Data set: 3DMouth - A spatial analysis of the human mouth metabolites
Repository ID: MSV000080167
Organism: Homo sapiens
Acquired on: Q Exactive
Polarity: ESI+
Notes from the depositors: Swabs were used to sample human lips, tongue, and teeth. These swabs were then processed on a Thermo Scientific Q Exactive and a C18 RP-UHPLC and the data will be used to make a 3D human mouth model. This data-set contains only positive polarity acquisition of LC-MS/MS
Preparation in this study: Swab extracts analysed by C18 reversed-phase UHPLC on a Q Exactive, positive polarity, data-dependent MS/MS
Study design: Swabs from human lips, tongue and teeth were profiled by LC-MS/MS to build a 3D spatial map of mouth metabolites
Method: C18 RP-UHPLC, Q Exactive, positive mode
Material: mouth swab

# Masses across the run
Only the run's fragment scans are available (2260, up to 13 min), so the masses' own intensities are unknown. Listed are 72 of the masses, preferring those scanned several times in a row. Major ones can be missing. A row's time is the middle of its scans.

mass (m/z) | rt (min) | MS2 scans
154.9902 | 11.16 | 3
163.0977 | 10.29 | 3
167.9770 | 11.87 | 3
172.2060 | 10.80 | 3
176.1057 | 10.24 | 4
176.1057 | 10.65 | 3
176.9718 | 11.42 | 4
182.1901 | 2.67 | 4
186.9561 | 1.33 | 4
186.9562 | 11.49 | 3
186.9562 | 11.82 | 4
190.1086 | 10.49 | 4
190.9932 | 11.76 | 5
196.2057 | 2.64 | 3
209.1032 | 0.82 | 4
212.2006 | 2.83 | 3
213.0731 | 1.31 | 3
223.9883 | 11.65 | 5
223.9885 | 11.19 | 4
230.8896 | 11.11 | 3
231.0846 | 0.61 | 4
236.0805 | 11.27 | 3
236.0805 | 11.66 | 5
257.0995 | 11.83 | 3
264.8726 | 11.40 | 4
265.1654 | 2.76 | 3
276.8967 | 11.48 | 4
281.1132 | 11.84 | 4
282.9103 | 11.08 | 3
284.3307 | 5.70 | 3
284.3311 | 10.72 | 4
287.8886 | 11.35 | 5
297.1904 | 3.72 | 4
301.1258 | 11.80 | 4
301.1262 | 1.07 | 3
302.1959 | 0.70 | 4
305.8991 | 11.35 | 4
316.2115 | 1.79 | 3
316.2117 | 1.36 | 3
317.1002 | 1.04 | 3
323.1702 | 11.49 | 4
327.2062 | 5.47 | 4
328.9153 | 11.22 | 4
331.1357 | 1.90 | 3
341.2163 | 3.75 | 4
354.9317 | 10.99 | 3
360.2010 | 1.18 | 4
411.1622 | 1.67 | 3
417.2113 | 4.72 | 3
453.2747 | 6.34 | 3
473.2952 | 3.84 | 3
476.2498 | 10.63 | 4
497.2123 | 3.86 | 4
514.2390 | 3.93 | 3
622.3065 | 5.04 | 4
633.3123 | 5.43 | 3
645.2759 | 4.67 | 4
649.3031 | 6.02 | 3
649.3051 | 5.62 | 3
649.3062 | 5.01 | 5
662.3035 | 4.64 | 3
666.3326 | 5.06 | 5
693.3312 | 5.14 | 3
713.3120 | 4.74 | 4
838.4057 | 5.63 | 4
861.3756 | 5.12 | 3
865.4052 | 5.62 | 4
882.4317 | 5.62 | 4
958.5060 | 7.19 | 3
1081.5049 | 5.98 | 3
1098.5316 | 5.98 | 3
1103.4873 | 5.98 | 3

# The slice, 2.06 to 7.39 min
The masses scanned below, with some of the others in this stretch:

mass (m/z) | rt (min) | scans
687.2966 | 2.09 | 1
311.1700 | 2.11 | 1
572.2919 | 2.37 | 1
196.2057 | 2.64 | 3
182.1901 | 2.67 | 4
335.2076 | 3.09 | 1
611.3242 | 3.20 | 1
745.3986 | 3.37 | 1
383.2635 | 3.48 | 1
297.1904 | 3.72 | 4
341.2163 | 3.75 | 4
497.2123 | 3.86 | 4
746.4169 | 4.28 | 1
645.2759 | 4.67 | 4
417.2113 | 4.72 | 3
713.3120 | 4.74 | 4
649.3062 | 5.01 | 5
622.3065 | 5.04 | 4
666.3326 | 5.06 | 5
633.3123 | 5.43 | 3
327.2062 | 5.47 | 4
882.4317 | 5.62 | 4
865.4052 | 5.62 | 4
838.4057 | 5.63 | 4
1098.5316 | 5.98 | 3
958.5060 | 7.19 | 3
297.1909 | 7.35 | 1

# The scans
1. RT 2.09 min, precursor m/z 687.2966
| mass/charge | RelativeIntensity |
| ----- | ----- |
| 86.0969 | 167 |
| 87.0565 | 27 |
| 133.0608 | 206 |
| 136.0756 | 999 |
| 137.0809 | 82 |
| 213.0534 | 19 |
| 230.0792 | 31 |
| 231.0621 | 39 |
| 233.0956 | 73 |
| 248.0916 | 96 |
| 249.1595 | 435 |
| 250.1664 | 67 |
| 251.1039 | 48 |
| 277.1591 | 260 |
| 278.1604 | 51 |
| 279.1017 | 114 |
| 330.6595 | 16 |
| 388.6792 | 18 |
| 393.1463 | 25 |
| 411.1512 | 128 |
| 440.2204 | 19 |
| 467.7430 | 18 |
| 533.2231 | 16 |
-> Ion C32H43N6O11+, likely [M+H]+ of C32H42N6O11; structure open. Confidence 0.99.
Assigned peaks: 86.0969 C5H12N+; 133.0608 C4H9N2O3+; 136.0756 C8H10NO+; 233.0956 C17H13O+; 248.0916 C13H14NO4+; 249.1595 C14H21N2O2+; 277.1591 C20H21O+; 279.1017 C18H15O3+; 411.1512 C17H23N4O8+

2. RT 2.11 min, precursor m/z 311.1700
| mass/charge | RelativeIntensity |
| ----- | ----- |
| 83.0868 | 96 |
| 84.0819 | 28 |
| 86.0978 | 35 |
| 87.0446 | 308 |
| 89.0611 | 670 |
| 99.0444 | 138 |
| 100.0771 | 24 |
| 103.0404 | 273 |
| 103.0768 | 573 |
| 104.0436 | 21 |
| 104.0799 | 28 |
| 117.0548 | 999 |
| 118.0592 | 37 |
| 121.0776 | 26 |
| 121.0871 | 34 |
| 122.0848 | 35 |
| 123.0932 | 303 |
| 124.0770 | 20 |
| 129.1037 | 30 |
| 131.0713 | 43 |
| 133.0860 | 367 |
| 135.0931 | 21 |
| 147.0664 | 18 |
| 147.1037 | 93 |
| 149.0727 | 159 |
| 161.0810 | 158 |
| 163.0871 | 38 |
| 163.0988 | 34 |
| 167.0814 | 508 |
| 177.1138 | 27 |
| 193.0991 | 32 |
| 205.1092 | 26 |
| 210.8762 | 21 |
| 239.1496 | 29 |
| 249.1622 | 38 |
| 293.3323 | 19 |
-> Ion formula probably C13H27O8+. Confidence 0.69.
Assigned peaks: 83.0868 C6H11+; 87.0446 C4H7O2+; 89.0611 C4H9O2+; 99.0444 C5H7O2+; 103.0404 C4H7O3+; 103.0768 C5H11O2+; 117.0548 C5H9O3+; 131.0713 C6H11O3+; 161.0810 C7H13O4+

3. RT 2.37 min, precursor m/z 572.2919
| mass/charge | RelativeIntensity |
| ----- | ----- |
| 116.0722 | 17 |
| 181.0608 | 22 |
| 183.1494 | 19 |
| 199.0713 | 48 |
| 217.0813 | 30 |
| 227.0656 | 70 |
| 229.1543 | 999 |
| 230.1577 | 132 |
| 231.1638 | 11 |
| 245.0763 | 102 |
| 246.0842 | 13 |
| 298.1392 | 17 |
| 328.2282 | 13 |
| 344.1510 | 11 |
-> Composition C25H42N5O10+; not identified further. Confidence 0.99.
Assigned peaks: 199.0713 C8H11N2O4+; 227.0656 C9H11N2O5+; 229.1543 C11H21N2O3+; 245.0763 C9H13N2O6+

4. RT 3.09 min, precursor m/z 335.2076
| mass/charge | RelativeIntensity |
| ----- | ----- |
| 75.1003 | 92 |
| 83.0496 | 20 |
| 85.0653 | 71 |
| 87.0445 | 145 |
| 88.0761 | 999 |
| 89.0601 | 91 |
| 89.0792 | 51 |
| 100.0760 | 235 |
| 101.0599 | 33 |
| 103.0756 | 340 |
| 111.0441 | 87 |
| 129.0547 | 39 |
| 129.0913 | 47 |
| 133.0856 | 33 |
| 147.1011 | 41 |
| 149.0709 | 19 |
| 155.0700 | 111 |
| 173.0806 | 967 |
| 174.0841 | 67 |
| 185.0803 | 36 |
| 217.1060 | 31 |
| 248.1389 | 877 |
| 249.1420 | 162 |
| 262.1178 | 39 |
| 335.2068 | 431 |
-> Ion C17H27N4O3+, likely [M+H]+ of C17H26N4O3; structure open. Confidence 0.91. Likely class: Benzene and substituted derivatives.
Assigned peaks: 85.0653 C5H9O+; 87.0445 C4H7O2+; 88.0761 C4H10NO+; 100.0760 C5H10NO+; 103.0756 C5H11O2+; 111.0441 C6H7O2+; 129.0913 C7H13O2+; 147.1011 C7H15O3+; 248.1389 C13H18N3O2+; 335.2068 precursor

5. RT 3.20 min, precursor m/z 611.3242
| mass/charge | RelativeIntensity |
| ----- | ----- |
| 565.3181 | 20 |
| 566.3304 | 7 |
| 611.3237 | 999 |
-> Ion C26H52NaO14+, likely [M+Na]+ of C26H52O14; structure open. Another ion of the same compound would help confirm this. Confidence 0.92.
Assigned peaks: 565.3181 C25H50NaO12+; 611.3237 precursor

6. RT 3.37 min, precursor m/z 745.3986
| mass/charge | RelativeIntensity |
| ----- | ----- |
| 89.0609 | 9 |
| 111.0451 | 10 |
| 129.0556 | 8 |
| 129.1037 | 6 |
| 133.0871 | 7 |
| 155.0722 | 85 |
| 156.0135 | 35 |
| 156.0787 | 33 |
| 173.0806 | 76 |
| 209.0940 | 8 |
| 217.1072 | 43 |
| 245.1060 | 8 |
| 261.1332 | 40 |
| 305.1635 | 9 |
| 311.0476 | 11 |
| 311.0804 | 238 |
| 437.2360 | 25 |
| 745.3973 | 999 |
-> Ion formula probably C32H66KO16+. Another ion of the same compound would help confirm this.

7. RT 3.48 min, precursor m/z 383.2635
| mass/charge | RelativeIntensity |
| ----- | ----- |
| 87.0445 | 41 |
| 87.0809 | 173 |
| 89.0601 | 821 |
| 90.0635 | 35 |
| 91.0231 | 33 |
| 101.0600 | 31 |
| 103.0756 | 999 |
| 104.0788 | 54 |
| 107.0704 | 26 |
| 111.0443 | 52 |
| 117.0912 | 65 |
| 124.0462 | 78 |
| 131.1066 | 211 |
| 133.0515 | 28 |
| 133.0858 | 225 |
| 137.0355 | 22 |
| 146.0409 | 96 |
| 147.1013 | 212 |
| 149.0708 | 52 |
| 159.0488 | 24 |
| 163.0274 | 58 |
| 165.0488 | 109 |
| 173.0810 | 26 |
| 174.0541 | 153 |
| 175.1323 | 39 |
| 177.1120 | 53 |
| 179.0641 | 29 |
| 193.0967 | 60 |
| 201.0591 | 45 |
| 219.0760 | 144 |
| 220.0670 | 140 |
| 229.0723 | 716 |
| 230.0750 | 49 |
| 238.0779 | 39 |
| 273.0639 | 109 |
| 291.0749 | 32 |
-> Ion C18H39O8+, likely [M+H]+ of C18H38O8; structure open. Confidence 0.97. Likely class: Organooxygen compounds.
Assigned peaks: 87.0445 C4H7O2+; 87.0809 C5H11O+; 89.0601 C4H9O2+; 103.0756 C5H11O2+; 111.0443 C6H7O2+; 117.0912 C6H13O2+; 131.1066 C7H15O2+; 147.1013 C7H15O3+; 177.1120 C8H17O4+
Candidates for C18H38O8 [M+H]+, with the chance of each: CCCOCCOCCOCCOCCOCCOCCOCCOC (0.51); COCCOCCOCCOCCOCCOCCOCCOC(C)C (0.13); none of these (0.36)

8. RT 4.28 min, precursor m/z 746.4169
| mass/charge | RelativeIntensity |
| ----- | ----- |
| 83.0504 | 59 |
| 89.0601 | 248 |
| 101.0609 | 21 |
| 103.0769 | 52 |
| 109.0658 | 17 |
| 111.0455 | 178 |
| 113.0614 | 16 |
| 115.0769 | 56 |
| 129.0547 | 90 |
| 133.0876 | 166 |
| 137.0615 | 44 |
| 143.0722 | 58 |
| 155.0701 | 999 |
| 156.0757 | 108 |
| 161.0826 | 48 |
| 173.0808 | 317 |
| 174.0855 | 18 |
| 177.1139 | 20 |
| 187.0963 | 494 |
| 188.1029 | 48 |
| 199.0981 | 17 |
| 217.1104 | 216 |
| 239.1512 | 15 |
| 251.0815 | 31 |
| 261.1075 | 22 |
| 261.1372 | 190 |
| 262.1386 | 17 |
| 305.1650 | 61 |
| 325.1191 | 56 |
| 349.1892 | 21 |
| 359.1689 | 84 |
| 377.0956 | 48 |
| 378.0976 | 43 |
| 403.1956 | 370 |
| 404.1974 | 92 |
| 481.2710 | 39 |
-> Composition C33H64NO17+; not identified further. Confidence 0.93. Likely class: Carboxylic acids and derivatives.
Assigned peaks: 83.0504 C5H7O+; 89.0601 C4H9O2+; 111.0455 C6H7O2+; 129.0547 C6H9O3+; 173.0808 C8H13O4+; 187.0963 C9H15O4+; 217.1104 C13H15NO2+•; 261.1372 C15H19NO3+•; 359.1689 C17H27O8+; 378.0976 C21H16NO6+; 403.1956 C19H31O9+

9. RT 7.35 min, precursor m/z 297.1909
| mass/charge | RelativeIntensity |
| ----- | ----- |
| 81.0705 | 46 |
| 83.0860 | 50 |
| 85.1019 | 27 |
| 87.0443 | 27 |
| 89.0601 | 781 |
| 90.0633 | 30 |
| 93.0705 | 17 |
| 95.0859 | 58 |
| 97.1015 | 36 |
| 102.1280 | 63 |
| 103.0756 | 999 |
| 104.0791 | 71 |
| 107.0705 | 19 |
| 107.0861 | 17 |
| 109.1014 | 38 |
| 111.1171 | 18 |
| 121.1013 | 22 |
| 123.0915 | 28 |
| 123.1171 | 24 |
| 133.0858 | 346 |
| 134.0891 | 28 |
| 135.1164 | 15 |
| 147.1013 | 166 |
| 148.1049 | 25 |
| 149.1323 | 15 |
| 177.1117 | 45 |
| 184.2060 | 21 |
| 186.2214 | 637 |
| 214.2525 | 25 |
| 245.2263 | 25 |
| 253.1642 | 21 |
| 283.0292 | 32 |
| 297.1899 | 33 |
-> Tentatively hexaethylene glycol monomethyl ether, COCCOCCOCCOCCOCCOCCO or a related isomer (C13H28O7, [M+H]+). Confidence 0.52. Likely class: Organooxygen compounds.
Assigned peaks: 81.0705 C6H9+; 83.0860 C6H11+; 89.0601 C4H9O2+; 95.0859 C7H11+; 103.0756 C5H11O2+; 147.1013 C7H15O3+; 177.1117 C8H17O4+; 297.1899 precursor
Candidates for C13H28O7 [M+H]+, with the chance of each: hexaethylene glycol monomethyl ether, COCCOCCOCCOCCOCCOCCO (0.34); none of these (0.66)

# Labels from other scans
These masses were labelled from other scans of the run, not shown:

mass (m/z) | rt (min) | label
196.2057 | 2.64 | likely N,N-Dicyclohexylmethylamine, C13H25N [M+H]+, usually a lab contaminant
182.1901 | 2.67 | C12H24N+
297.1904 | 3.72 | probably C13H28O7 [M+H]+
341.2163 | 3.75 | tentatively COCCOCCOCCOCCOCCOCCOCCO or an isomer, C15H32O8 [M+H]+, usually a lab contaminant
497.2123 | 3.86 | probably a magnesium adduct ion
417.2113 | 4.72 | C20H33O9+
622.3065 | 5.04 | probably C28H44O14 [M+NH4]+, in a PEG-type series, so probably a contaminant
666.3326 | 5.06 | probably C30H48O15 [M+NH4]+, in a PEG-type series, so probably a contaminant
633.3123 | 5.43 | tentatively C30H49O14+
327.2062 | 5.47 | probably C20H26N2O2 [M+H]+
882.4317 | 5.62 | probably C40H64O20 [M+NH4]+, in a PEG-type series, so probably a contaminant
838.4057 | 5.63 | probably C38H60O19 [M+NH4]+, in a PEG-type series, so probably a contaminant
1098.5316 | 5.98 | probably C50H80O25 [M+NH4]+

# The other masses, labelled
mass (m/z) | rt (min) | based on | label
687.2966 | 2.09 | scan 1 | probably C32H42N6O11 [M+H]+
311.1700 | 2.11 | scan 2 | tentatively C13H27O8+
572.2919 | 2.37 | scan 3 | C25H42N5O10+
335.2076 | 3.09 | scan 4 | probably C17H26N4O3 [M+H]+
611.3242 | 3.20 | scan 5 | probably C26H52O14 [M+Na]+
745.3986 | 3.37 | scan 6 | tentatively C32H66KO16+
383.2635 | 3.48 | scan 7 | probably C18H38O8 [M+H]+
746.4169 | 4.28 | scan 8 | C33H64NO17+
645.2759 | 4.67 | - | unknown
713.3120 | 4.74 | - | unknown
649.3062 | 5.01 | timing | probably [M+H]+ of the molecule that gives 666.3326 (C30H48O15), in a PEG-type series, so probably a contaminant
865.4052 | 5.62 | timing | probably [M+H]+ of the molecule that gives 882.4317 (C40H64O20), in a PEG-type series, so probably a contaminant
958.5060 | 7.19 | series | likely an ethoxylated polymer, one of a series with steps of C2H4O
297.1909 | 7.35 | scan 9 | tentatively hexaethylene glycol monomethyl ether or an isomer, C13H28O7 [M+H]+, usually a lab contaminant

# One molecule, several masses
- At 5.06 min, 2 masses probably come from one molecule, C30H48O15, in a PEG-type series, so probably a contaminant: 666.3326 [M+NH4]+ and 649.3062 [M+H]+.
- At 5.62 min, 2 masses probably come from one molecule, C40H64O20, in a PEG-type series, so probably a contaminant: 882.4317 [M+NH4]+ and 865.4052 [M+H]+.